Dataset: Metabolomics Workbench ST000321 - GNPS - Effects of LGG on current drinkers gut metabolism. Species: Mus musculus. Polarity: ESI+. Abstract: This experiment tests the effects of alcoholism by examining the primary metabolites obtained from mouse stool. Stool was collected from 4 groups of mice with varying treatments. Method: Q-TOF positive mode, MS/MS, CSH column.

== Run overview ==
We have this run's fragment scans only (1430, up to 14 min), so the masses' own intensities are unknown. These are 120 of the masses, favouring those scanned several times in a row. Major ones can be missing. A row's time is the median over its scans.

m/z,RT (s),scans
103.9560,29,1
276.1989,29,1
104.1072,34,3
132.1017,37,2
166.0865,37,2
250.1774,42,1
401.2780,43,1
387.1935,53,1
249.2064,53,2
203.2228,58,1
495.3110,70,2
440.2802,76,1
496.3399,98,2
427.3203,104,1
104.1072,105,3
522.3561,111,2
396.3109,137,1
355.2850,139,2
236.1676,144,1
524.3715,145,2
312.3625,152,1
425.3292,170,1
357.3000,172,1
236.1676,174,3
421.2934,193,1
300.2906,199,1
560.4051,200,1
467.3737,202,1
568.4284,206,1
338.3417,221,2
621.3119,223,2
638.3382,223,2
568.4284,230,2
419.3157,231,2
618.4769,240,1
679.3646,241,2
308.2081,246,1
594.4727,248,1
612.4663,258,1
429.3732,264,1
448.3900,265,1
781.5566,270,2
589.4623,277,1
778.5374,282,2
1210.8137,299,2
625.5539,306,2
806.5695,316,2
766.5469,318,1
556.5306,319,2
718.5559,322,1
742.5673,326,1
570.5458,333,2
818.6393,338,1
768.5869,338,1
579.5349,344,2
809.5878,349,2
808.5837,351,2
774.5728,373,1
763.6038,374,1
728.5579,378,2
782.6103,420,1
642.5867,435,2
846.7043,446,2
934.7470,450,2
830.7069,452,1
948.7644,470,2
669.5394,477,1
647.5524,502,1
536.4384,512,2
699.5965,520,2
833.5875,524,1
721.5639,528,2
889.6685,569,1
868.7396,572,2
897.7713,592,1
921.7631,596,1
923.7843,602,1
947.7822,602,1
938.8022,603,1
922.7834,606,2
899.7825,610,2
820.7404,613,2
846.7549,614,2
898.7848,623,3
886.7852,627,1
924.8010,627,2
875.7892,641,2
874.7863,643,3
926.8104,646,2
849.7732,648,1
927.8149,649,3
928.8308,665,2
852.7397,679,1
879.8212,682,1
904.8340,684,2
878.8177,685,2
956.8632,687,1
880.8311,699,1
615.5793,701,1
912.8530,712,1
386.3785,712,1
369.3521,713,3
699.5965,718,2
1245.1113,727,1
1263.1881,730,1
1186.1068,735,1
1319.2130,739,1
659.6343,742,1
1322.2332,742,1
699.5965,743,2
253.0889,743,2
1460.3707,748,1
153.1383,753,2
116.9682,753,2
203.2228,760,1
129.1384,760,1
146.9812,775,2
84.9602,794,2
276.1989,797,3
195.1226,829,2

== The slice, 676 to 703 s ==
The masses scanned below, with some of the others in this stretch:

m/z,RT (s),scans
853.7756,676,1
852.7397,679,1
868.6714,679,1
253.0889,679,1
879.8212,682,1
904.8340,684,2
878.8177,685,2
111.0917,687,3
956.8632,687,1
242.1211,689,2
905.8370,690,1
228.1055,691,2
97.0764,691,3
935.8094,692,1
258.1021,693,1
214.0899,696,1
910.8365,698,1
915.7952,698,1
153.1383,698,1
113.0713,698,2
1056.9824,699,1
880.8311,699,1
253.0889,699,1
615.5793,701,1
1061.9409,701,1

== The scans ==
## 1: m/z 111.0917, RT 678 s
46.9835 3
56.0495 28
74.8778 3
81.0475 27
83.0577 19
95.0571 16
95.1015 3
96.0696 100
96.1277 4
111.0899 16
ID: Ion formula C6H11N2+; adduct and structure open. This scan alone may not settle the call.

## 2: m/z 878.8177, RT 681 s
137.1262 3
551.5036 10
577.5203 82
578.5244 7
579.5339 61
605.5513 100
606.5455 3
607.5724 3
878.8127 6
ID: triacylglycerol; TG 52:1; C55H104O6; [M+NH4]+.
Peak formulas, by exact mass:
  579.5339 = C37H71O4+
  878.8127 = precursor

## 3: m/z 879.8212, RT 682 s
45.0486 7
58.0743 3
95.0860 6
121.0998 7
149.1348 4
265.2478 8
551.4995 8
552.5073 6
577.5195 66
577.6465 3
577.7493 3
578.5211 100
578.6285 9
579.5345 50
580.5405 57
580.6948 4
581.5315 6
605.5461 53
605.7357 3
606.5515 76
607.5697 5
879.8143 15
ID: Best ion formula, uncertain: C55H108NO6+. What was isolated is the M+1 isotope of that ion.

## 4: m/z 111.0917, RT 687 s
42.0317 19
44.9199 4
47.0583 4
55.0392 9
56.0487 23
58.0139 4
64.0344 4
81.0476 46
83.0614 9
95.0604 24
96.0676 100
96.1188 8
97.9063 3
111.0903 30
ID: Ion formula C6H11N2+; adduct and structure open. Confidence 1.00. Likely class: Azoles.
Peak formulas, by exact mass:
  56.0487 = C3H6N+ loss of C3H5N
  95.0604 = C5H7N2+ loss of CH4
  111.0903 = precursor

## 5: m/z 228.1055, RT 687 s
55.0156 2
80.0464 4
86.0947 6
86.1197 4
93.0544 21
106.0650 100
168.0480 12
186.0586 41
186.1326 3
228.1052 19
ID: Best ion formula, uncertain: C11H18NO2S+. This spectrum alone may not be enough to confirm it. Confidence 0.79.
Peak formulas, by exact mass:
  106.0650 = C7H8N+ loss of C4H10O2S
  168.0480 = C8H10NOS+ loss of C3H8O
  228.1052 = precursor

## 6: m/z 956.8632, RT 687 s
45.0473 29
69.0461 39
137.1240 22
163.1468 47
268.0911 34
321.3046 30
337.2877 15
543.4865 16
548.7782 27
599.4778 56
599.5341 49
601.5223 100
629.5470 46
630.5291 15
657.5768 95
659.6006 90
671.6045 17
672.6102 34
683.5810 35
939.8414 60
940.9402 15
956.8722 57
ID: Low-mass fragments fit 163.1468 C12H19+. No confident formula. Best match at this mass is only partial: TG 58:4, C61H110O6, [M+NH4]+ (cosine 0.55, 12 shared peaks).

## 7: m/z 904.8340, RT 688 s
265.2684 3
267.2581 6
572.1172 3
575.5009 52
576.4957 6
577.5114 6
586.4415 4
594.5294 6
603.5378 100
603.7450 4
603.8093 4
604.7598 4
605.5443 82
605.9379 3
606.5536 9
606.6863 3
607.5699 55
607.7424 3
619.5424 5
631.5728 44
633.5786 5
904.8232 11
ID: Ion formula C57H110NO6+; adduct and structure open. This scan alone may not settle the call.

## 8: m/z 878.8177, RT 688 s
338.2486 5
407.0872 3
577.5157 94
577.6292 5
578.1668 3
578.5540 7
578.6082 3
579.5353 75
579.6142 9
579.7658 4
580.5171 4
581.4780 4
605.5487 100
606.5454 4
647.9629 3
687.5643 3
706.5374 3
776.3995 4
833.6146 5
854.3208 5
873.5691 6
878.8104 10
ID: [M+NH4]+ of TG 52:1, C55H104O6 (rule-based lipid annotation).
Peak formulas, by exact mass:
  577.5157 = C37H69O4+
  605.5487 = C39H73O4+
  878.8104 = precursor

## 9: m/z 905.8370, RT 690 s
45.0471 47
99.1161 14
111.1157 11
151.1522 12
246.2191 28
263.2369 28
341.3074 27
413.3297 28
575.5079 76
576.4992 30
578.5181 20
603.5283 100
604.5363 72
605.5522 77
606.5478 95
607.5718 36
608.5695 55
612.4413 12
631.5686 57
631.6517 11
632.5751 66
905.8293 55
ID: Best ion formula, uncertain: C57H110NO6+. What was isolated is the M+1 isotope of that ion.

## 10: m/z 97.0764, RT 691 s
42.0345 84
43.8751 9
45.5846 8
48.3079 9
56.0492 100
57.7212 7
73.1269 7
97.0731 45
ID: Ion formula C5H9N2+; adduct and structure open. This scan alone may not settle the call. Confidence 0.96.
Peak formulas, by exact mass:
  42.0345 = C2H4N+ loss of C3H5N
  56.0492 = C3H6N+ loss of C2H3N

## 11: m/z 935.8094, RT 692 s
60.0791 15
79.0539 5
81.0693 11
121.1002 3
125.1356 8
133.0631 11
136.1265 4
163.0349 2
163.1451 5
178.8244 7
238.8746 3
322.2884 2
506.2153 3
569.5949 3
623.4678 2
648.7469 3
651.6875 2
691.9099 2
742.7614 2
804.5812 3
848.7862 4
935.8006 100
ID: Low-mass fragments fit 121.1002 C9H13+, 81.0693 C6H9+, 79.0539 C6H7+. No confident formula. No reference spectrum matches.

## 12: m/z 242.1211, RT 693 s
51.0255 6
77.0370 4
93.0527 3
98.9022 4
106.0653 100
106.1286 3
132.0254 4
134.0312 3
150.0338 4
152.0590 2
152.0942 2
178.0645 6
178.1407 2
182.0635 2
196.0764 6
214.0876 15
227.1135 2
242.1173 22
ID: Best ion formula, uncertain: C12H20NO2S+. This spectrum alone may not be enough to confirm it. Confidence 0.72.
Peak formulas, by exact mass:
  106.0653 = C7H8N+ loss of C5H12O2S
  242.1173 = precursor

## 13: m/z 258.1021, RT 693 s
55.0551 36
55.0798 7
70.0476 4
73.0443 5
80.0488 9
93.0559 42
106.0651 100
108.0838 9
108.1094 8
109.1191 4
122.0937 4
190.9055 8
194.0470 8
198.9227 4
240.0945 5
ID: Low-mass fragments fit 106.0651 C7H8N+, 80.0488 C5H6N+. No confident formula. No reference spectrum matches.

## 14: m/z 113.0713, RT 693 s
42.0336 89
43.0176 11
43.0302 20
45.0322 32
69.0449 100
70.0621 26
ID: C5H9N2O+; most likely C5H8N2O as [M+H]+. No structure assigned. Confidence 0.91.
Structure candidates for C5H8N2O [M+H]+, most likely first:
  OCCn1ccnc1 (0.19)
  2-pyrazol-1-ylethanol, OCCn1cccn1 (0.19)
  N#CC=CNCCO (in silico) (0.03)
  not listed (0.59)
Peak formulas, by exact mass:
  42.0336 = C2H4N+ loss of C3H5NO
  43.0176 = C2H3O+ loss of C3H6N2
  69.0449 = C3H5N2+ loss of C2H4O

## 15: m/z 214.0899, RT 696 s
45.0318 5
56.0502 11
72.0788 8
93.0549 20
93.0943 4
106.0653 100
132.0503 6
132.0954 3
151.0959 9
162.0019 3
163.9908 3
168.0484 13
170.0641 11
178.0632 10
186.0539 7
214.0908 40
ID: C10H16NO2S+; most likely C10H15NO2S as [M+H]+. No structure assigned. This scan alone may not settle the call. Confidence 0.86.
Peak formulas, by exact mass:
  56.0502 = C3H6N+ loss of C7H10O2S
  106.0653 = C7H8N+ loss of C3H8O2S
  214.0908 = precursor

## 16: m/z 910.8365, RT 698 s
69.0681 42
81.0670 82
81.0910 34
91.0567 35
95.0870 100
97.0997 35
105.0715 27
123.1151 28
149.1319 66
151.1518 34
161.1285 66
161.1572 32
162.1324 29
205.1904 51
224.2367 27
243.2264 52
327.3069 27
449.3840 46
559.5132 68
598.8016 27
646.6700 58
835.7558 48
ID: Low-mass fragments fit 149.1319 C11H17+. No confident formula. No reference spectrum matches.

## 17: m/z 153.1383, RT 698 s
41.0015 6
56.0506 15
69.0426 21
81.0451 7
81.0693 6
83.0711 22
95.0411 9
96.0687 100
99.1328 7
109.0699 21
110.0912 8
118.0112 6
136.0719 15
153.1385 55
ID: Low-mass fragments fit 81.0693 C6H9+. No confident formula. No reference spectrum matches.

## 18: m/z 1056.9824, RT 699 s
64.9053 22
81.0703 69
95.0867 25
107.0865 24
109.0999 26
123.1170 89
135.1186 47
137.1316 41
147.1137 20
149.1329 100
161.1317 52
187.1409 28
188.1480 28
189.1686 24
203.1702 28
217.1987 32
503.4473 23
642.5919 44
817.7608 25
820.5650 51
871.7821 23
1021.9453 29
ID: Low-mass fragments fit 161.1317 C12H17+, 137.1316 C10H17+. No confident formula. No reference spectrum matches.

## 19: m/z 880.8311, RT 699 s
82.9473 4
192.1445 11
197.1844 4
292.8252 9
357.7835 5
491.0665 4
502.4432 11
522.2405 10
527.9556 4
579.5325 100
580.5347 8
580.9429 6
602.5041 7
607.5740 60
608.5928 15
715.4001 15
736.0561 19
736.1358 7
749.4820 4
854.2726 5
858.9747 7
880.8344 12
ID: Best ion formula, uncertain: C55H110NO6+.
Peak formulas, by exact mass:
  502.4432 = C29H60NO5+
  579.5325 = C37H71O4+
  608.5928 = C39H78NO3+
  880.8344 = precursor

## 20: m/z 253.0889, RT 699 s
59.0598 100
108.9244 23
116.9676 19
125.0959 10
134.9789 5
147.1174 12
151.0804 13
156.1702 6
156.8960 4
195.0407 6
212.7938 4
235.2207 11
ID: Low-mass fragments fit 125.0959 C8H13O+, 59.0598 C2H7N2+. No confident formula. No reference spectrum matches.

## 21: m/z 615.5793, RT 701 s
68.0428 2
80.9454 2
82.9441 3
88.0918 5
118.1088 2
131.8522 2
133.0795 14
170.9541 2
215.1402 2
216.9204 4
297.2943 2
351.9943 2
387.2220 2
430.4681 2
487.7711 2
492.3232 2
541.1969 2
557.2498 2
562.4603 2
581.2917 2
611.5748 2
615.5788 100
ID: Ion formula C38H76N2NaO2+; adduct and structure open. Another ion of the same compound would help confirm this.

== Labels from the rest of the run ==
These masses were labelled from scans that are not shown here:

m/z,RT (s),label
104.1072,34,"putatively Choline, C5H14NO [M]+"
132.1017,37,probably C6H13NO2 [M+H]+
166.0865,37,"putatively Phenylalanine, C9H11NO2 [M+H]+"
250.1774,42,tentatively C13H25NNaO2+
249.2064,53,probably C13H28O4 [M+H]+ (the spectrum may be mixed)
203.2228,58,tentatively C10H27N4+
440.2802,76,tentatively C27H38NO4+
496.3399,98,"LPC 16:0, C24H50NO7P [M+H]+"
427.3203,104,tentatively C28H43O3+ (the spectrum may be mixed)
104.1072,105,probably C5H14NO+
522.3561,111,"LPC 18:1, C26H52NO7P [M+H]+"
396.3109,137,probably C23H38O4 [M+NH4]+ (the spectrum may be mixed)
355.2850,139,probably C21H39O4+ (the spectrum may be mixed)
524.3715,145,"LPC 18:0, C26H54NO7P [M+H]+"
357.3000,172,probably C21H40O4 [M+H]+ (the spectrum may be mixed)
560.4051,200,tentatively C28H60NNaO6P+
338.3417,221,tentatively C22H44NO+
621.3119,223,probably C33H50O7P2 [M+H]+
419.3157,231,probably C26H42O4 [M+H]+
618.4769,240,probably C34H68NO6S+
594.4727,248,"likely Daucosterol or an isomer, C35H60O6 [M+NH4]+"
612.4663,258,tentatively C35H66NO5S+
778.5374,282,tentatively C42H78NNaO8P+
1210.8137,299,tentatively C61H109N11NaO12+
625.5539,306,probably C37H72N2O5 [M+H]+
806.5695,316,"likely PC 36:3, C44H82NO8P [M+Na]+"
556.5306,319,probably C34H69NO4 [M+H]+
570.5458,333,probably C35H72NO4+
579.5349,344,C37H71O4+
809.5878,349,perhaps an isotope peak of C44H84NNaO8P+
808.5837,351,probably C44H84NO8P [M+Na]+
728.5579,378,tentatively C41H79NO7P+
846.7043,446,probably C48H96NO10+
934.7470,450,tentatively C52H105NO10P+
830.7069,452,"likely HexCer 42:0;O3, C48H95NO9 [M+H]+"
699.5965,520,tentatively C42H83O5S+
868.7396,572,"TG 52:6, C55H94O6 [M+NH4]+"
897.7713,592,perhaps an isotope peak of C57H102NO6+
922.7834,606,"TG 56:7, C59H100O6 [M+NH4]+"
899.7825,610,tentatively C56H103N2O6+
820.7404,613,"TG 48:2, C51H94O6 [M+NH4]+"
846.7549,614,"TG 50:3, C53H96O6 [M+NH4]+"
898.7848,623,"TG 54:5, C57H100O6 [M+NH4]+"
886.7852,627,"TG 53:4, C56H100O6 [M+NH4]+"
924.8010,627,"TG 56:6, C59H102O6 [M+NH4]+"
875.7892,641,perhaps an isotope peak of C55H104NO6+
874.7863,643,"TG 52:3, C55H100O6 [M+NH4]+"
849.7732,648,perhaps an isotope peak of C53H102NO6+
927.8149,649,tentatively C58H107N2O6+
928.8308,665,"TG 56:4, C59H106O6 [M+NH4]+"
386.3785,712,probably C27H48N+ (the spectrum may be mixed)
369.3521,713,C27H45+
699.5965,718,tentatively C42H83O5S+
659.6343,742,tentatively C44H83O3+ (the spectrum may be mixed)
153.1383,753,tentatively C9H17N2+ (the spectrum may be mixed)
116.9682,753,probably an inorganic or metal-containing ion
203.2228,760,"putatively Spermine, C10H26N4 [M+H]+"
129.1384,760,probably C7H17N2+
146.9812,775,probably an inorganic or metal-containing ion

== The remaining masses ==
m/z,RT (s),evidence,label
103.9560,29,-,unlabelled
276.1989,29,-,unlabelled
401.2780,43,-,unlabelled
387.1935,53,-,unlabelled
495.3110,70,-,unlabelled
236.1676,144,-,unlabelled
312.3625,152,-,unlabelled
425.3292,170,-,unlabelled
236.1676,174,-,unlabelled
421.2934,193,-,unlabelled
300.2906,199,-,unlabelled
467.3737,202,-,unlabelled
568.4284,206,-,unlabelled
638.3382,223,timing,probably [M+NH4]+ of the molecule that gives 621.3119 (C33H50O7P2)
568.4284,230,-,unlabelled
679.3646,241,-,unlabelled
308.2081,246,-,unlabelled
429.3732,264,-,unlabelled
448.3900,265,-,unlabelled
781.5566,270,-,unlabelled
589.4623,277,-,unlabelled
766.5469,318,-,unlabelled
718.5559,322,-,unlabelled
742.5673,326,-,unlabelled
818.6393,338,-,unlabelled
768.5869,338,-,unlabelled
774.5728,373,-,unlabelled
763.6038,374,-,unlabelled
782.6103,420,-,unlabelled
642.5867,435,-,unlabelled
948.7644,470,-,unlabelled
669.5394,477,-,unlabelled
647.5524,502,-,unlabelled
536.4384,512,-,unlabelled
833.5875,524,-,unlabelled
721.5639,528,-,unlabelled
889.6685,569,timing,probably [M+K]+ of the molecule that gives 868.7396 (TG 52:6)
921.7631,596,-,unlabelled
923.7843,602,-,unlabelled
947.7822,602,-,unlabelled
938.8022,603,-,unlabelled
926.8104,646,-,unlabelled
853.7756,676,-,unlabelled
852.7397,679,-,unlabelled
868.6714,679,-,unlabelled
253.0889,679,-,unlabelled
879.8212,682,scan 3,perhaps an isotope peak of C55H108NO6+
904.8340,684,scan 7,probably C57H110NO6+
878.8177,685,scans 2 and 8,"TG 52:1, C55H104O6 [M+NH4]+"
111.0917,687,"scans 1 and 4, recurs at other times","probably C6H11N2+ (perhaps background, or a peak's tail)"
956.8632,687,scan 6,unlabelled
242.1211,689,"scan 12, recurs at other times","tentatively C12H20NO2S+ (perhaps background, or a peak's tail)"
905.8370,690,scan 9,perhaps an isotope peak of C57H110NO6+
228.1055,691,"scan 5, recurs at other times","tentatively C11H18NO2S+ (perhaps background, or a peak's tail)"
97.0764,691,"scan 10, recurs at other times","probably C5H9N2+ (perhaps background, or a peak's tail)"
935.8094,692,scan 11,unlabelled
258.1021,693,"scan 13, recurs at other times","unlabelled (perhaps background, or a peak's tail)"
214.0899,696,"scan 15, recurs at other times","probably C10H15NO2S [M+H]+ (perhaps background, or a peak's tail)"
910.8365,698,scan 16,unlabelled
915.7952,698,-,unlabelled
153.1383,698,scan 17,unlabelled
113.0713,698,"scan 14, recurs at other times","probably C5H8N2O [M+H]+ (perhaps background, or a peak's tail)"
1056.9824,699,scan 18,unlabelled
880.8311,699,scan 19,tentatively C55H110NO6+
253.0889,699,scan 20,unlabelled
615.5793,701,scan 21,probably C38H76N2NaO2+
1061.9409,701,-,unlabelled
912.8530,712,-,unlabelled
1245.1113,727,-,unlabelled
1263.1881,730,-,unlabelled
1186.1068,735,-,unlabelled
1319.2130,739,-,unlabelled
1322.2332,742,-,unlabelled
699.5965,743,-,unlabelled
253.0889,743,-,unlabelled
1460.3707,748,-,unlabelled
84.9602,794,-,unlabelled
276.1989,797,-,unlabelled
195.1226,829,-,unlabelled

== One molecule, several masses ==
- At 223 s, 2 masses probably come from one molecule, C33H50O7P2: 621.3119 [M+H]+ and 638.3382 [M+NH4]+.
- At 572 s, 2 masses probably come from one molecule, TG 52:6 (C55H94O6): 868.7396 [M+NH4]+ and 889.6685 [M+K]+.